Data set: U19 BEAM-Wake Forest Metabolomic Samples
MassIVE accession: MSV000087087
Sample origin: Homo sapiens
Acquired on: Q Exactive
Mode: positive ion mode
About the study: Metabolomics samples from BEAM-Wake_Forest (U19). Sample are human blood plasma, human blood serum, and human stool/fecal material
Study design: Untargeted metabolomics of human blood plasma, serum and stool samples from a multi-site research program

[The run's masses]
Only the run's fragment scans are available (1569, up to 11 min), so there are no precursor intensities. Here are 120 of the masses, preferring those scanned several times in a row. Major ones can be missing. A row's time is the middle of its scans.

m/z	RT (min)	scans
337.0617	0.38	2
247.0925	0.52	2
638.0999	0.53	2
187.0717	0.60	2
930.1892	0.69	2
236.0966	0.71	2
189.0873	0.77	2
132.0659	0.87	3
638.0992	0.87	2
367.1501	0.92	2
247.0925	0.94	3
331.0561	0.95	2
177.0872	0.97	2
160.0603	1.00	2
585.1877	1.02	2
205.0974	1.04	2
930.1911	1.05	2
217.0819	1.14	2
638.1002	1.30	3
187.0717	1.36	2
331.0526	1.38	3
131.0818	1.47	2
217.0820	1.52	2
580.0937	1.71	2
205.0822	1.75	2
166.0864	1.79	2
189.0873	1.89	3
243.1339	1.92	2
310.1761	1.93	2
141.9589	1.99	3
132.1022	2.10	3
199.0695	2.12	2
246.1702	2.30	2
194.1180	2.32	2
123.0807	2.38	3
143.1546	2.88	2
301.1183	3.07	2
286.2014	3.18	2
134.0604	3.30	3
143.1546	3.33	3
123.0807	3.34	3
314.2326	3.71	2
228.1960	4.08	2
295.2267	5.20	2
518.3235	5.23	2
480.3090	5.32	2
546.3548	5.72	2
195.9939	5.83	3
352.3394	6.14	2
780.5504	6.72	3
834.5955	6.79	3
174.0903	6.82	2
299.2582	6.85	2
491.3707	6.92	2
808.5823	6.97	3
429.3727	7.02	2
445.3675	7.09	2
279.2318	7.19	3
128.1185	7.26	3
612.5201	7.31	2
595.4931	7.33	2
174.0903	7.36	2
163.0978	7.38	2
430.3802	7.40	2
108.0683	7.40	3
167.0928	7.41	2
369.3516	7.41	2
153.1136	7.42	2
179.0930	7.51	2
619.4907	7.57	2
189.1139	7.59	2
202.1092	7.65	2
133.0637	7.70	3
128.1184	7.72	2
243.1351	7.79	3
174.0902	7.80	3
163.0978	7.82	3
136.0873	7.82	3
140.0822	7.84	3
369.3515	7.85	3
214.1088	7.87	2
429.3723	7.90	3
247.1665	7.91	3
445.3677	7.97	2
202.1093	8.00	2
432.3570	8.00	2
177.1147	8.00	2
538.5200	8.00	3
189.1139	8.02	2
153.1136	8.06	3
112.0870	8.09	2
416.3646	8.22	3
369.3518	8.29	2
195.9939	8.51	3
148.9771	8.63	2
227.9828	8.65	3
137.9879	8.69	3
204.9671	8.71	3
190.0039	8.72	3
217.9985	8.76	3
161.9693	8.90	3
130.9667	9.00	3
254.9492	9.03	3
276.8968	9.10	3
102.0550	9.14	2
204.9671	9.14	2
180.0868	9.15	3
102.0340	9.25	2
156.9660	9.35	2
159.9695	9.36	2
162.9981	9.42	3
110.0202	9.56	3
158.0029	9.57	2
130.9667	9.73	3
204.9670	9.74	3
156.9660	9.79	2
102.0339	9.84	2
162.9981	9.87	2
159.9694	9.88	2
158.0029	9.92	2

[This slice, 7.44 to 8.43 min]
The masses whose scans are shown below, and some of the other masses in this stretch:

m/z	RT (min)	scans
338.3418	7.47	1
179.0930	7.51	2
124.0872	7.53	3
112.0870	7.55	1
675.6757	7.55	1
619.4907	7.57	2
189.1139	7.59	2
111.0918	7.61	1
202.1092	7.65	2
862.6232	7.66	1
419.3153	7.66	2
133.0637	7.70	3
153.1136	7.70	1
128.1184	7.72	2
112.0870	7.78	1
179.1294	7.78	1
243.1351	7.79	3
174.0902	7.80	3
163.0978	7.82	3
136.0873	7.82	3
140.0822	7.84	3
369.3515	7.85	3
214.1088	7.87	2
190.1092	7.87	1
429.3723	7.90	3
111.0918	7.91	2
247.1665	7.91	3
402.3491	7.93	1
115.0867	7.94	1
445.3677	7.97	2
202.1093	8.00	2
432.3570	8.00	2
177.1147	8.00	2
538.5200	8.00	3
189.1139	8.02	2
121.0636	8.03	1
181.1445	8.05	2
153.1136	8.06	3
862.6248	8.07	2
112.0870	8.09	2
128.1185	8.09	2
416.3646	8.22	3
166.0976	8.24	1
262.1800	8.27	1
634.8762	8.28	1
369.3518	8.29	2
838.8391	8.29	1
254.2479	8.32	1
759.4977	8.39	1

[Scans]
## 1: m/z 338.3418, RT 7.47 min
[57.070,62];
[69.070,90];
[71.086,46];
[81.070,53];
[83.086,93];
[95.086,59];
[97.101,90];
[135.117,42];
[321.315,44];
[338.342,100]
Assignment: [M+H]+ of FA 22:1 amide, C22H43NO; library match, given at the level the spectrum supports.
Assigned peaks: 57.070: C4H9+ | 69.070: C5H9+ | 71.086: C5H11+ | 81.070: C6H9+ | 83.086: C6H11+ | 95.086: C7H11+ | 97.101: C7H13+ | 135.117: C10H15+ | 321.315: C22H41O+ (loss of NH3) | 338.342: C22H44NO+ (precursor)

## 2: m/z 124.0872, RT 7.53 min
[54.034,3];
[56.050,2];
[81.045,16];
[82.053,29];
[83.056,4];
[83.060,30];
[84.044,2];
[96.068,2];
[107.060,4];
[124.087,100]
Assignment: Ion formula C6H10N3+; adduct and structure open. Confidence 1.00.
Assigned peaks: 54.034: C3H4N+ (loss of C3H6N2) | 56.050: C3H6N+ (loss of C3H4N2) | 81.045: C4H5N2+ (loss of C2H5N) | 83.060: C4H7N2+ (loss of C2H3N) | 107.060: C6H7N2+ (loss of NH3) | 124.087: C6H10N3+ (precursor)

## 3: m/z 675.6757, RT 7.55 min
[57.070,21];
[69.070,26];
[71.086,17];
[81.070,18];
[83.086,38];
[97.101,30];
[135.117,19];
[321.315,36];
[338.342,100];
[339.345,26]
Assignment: Comes out with scan 1, and the two masses fit one molecule, C22H43NO, as [M+H]+ there and [2M+H]+ here. The ion is then C44H87N2O2+.
Assigned peaks: 57.070: C4H9+ | 69.070: C5H9+ | 71.086: C5H11+ | 81.070: C6H9+ | 83.086: C6H11+ | 97.101: C7H13+ | 135.117: C10H15+ | 321.315: C22H41O+ | 338.342: C22H44NO+

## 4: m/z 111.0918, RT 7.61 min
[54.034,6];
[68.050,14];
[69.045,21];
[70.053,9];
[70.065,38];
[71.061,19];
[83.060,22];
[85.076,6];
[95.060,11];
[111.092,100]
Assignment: Ion formula C6H11N2+; adduct and structure open. Confidence 1.00.
Assigned peaks: 54.034: C3H4N+ (loss of C3H7N) | 68.050: C4H6N+ (loss of C2H5N) | 69.045: C3H5N2+ (loss of C3H6) | 70.065: C4H8N+ (loss of C2H3N) | 71.061: C3H7N2+ (loss of C3H4) | 83.060: C4H7N2+ (loss of C2H4) | 85.076: C4H9N2+ (loss of C2H2) | 95.060: C5H7N2+ (loss of CH4) | 111.092: C6H11N2+ (precursor)

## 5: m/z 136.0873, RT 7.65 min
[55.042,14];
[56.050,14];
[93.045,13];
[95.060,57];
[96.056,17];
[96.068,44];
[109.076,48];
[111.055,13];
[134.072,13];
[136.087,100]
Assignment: Ion formula C7H10N3+; adduct and structure open. Confidence 0.94.
Assigned peaks: 56.050: C3H6N+ (loss of C4H4N2) | 93.045: C5H5N2+ (loss of C2H5N) | 95.060: C5H7N2+ (loss of C2H3N) | 96.056: C4H6N3+ (loss of C3H4) | 109.076: C6H9N2+ (loss of HCN) | 136.087: C7H10N3+ (precursor)

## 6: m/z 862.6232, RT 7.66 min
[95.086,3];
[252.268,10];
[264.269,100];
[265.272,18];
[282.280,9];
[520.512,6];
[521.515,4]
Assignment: Level 3: C46H87NO13 | [M+H]+ | Hex2Cer 18:1;O2/16:0 or isomer. Double-bond positions are not determined.
Assigned peaks: 95.086: C7H11+ | 252.268: C17H34N+ | 264.269: C18H34N+ | 282.280: C18H36NO+

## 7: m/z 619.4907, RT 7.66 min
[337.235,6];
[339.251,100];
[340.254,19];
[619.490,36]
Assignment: Ion formula C36H68NaO6+; adduct and structure open. Another ion of the same compound would help confirm this. Confidence 0.97.
Assigned peaks: 337.235: C18H34NaO4+ | 339.251: C18H36NaO4+ | 619.490: C36H68NaO6+ (precursor)

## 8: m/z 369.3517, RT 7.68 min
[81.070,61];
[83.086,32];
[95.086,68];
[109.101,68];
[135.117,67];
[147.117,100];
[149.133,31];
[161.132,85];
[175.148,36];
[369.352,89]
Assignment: Ion formula C27H45+; adduct and structure open. Confidence 1.00.
Assigned peaks: 81.070: C6H9+ | 83.086: C6H11+ | 95.086: C7H11+ | 109.101: C8H13+ | 135.117: C10H15+ | 147.117: C11H15+ | 149.133: C11H17+ | 161.132: C12H17+ | 175.148: C13H19+ | 369.352: C27H45+ (precursor)

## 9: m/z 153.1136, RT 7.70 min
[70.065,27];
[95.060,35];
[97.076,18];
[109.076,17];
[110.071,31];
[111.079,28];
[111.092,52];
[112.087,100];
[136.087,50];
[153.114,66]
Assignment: Ion formula C7H13N4+; adduct and structure open. Confidence 1.00.
Assigned peaks: 70.065: C4H8N+ (loss of C3H5N3) | 95.060: C5H7N2+ (loss of C2H6N2) | 97.076: C5H9N2+ (loss of C2H4N2) | 109.076: C6H9N2+ (loss of CH4N2) | 110.071: C5H8N3+ (loss of C2H5N) | 111.092: C6H11N2+ (loss of CH2N2) | 112.087: C5H10N3+ (loss of C2H3N) | 136.087: C7H10N3+ (loss of NH3) | 153.114: C7H13N4+ (precursor)

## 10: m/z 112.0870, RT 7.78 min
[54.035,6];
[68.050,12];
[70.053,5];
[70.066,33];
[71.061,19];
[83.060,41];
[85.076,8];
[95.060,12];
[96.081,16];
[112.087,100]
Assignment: Ion formula C5H10N3+; adduct and structure open. Confidence 1.00.
Assigned peaks: 54.035: C3H4N+ (loss of C2H6N2) | 68.050: C4H6N+ (loss of CH4N2) | 70.066: C4H8N+ (loss of CH2N2) | 71.061: C3H7N2+ (loss of C2H3N) | 83.060: C4H7N2+ (loss of CH3N) | 85.076: C4H9N2+ (loss of HCN) | 95.060: C5H7N2+ (loss of NH3) | 112.087: C5H10N3+ (precursor)

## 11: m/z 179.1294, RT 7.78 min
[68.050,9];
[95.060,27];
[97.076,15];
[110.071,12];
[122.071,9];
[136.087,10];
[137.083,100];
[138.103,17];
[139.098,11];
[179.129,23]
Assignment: Ion formula C9H15N4+; adduct and structure open. Confidence 1.00.
Assigned peaks: 68.050: C4H6N+ | 95.060: C5H7N2+ (loss of C4H8N2) | 97.076: C5H9N2+ (loss of C4H6N2) | 110.071: C5H8N3+ (loss of C4H7N) | 122.071: C6H8N3+ (loss of C3H7N) | 136.087: C7H10N3+ (loss of C2H5N) | 137.083: C6H9N4+ (loss of C3H6) | 138.103: C7H12N3+ (loss of C2H3N) | 139.098: C6H11N4+ (loss of C3H4) | 179.129: C9H15N4+ (precursor)

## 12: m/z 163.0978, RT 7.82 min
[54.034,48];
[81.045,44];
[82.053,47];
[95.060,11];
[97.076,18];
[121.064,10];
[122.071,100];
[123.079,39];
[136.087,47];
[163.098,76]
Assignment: Ion formula C8H11N4+; adduct and structure open. Confidence 1.00.
Assigned peaks: 54.034: C3H4N+ | 81.045: C4H5N2+ (loss of C4H6N2) | 95.060: C5H7N2+ (loss of C3H4N2) | 97.076: C5H9N2+ (loss of C3H2N2) | 121.064: C6H7N3+• | 122.071: C6H8N3+ (loss of C2H3N) | 123.079: C6H9N3+• | 136.087: C7H10N3+ (loss of HCN) | 163.098: C8H11N4+ (precursor)

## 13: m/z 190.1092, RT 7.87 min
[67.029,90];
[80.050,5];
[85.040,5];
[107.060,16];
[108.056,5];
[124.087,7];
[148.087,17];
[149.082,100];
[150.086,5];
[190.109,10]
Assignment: Ion formula C9H12N5+; adduct and structure open. Confidence 0.99.
Assigned peaks: 67.029: C3H3N2+ | 80.050: C5H6N+ | 107.060: C6H7N2+ (loss of C3H5N3) | 108.056: C5H6N3+ (loss of C4H6N2) | 124.087: C6H10N3+ (loss of C3H2N2) | 148.087: C8H10N3+ (loss of CH2N2) | 149.082: C7H9N4+ (loss of C2H3N) | 190.109: C9H12N5+ (precursor)

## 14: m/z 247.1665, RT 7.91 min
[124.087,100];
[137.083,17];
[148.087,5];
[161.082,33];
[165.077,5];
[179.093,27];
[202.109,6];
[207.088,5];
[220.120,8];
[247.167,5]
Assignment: Ion formula C12H19N6+; adduct and structure open. Confidence 0.97.
Assigned peaks: 124.087: C6H10N3+ | 137.083: C6H9N4+ | 148.087: C8H10N3+ (loss of C4H9N3) | 161.082: C8H9N4+ (loss of C4H10N2) | 202.109: C10H12N5+ (loss of C2H7N) | 247.167: C12H19N6+ (precursor)

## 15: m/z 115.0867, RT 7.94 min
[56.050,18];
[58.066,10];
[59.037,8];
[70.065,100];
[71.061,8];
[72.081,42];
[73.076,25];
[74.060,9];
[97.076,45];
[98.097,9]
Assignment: Likely formula C5H10N2O ([M+H]+, ion C5H11N2O+). Confidence 0.90.
Assigned peaks: 56.050: C3H6N+ (loss of C2H5NO) | 58.066: C3H8N+ (loss of C2H3NO) | 70.065: C4H8N+ (loss of CH3NO) | 71.061: C3H7N2+ (loss of C2H4O) | 72.081: C4H10N+ (loss of HNCO) | 73.076: C3H9N2+ (loss of C2H2O) | 74.060: C3H8NO+ (loss of C2H3N) | 97.076: C5H9N2+ (loss of H2O)

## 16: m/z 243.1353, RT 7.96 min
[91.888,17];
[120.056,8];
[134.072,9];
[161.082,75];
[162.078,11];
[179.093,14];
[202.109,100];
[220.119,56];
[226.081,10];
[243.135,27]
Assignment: Ion formula C12H15N6+; adduct and structure open. Another ion of the same compound would help confirm this. Confidence 0.97.
Assigned peaks: 120.056: C6H6N3+ | 134.072: C7H8N3+ | 161.082: C8H9N4+ (loss of C4H6N2) | 162.078: C7H8N5+ (loss of C5H7N) | 202.109: C10H12N5+ (loss of C2H3N) | 243.135: C12H15N6+ (precursor)

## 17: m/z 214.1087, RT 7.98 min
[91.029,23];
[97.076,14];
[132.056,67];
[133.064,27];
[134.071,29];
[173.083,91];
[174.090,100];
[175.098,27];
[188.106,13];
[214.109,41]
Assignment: Ion formula C11H12N5+; adduct and structure open. Confidence 0.96.
Assigned peaks: 91.029: C5H3N2+ | 97.076: C5H9N2+ | 132.056: C7H6N3+ (loss of C4H6N2) | 133.064: C7H7N3+• | 134.071: C7H8N3+ (loss of C4H4N2) | 173.083: C9H9N4+ (loss of C2H3N) | 174.090: C9H10N4+• | 175.098: C9H11N4+ (loss of C2HN) | 188.106: C10H12N4+• | 214.109: C11H12N5+ (precursor)

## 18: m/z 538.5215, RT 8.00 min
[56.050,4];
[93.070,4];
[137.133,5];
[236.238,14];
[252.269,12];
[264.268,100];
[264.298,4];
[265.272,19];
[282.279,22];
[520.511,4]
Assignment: The fragments point to ceramide: Cer 18:1;O2/16:0, C34H67NO3, [M+H]+. Double-bond positions are not determined.
Assigned peaks: 56.050: C3H6N+ | 93.070: C7H9+ | 137.133: C10H17+ | 236.238: C16H30N+ | 252.269: C17H34N+ | 264.268: C18H34N+ | 282.279: C18H36NO+

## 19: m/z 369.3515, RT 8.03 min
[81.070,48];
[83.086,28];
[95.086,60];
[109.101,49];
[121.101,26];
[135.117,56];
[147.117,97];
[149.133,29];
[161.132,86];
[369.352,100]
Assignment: Ion formula C27H45+; adduct and structure open. Confidence 1.00.
Assigned peaks: 81.070: C6H9+ | 83.086: C6H11+ | 95.086: C7H11+ | 109.101: C8H13+ | 121.101: C9H13+ | 135.117: C10H15+ | 147.117: C11H15+ | 149.133: C11H17+ | 161.132: C12H17+ | 369.352: C27H45+ (precursor)

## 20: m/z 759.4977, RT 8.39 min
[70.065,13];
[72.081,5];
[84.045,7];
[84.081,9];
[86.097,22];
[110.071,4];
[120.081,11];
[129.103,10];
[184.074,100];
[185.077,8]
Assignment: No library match. Formula: undetermined. Fragments with one fitting formula: 129.103 C6H13N2O+, 120.081 C8H10N+, 86.097 C5H12N+, 84.081 C5H10N+, 84.045 C4H6NO+, 72.081 C4H10N+, 70.065 C4H8N+.

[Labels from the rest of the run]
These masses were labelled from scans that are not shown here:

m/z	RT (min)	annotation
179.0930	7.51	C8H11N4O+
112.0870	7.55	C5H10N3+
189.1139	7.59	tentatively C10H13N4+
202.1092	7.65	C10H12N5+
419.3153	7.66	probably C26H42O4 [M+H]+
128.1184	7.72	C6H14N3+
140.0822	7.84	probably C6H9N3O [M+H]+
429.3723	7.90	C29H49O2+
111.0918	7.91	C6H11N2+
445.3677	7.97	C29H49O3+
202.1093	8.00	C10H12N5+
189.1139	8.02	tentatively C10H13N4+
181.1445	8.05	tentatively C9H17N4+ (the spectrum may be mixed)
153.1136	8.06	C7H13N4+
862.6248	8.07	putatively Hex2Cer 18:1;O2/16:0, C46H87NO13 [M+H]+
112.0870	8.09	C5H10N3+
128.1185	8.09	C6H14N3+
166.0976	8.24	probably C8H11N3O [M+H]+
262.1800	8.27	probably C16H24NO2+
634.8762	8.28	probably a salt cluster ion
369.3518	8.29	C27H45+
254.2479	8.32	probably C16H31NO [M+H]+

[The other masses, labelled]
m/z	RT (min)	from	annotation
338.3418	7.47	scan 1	putatively FA 22:1 amide, C22H43NO [M+H]+, usually a lab contaminant
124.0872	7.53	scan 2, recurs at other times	C6H10N3+ (perhaps background, or a peak's tail)
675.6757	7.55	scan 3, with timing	probably [2M+H]+ of the molecule that gives 338.3418 (putatively FA 22:1 amide), usually a lab contaminant
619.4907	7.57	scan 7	probably C36H68NaO6+
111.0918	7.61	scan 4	C6H11N2+
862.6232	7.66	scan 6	tentatively Hex2Cer 18:1;O2/16:0 or an isomer, C46H87NO13 [M+H]+
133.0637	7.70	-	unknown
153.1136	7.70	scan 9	C7H13N4+
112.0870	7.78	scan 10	C5H10N3+
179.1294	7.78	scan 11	C9H15N4+
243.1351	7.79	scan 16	probably C12H15N6+
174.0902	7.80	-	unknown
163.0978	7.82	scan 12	C8H11N4+
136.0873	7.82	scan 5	C7H10N3+
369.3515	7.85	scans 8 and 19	C27H45+
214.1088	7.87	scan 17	C11H12N5+
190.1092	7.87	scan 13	C9H12N5+
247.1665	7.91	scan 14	C12H19N6+
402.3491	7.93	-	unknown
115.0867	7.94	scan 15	probably C5H10N2O [M+H]+
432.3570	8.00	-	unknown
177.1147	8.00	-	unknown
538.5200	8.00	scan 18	Cer 18:1;O2/16:0, C34H67NO3 [M+H]+
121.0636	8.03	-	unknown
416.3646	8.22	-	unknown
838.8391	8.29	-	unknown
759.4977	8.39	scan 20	unknown

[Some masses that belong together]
- At 7.47 min, 2 masses probably come from one molecule, putatively FA 22:1 amide (C22H43NO), usually a lab contaminant: 338.3418 [M+H]+ and 675.6757 [2M+H]+.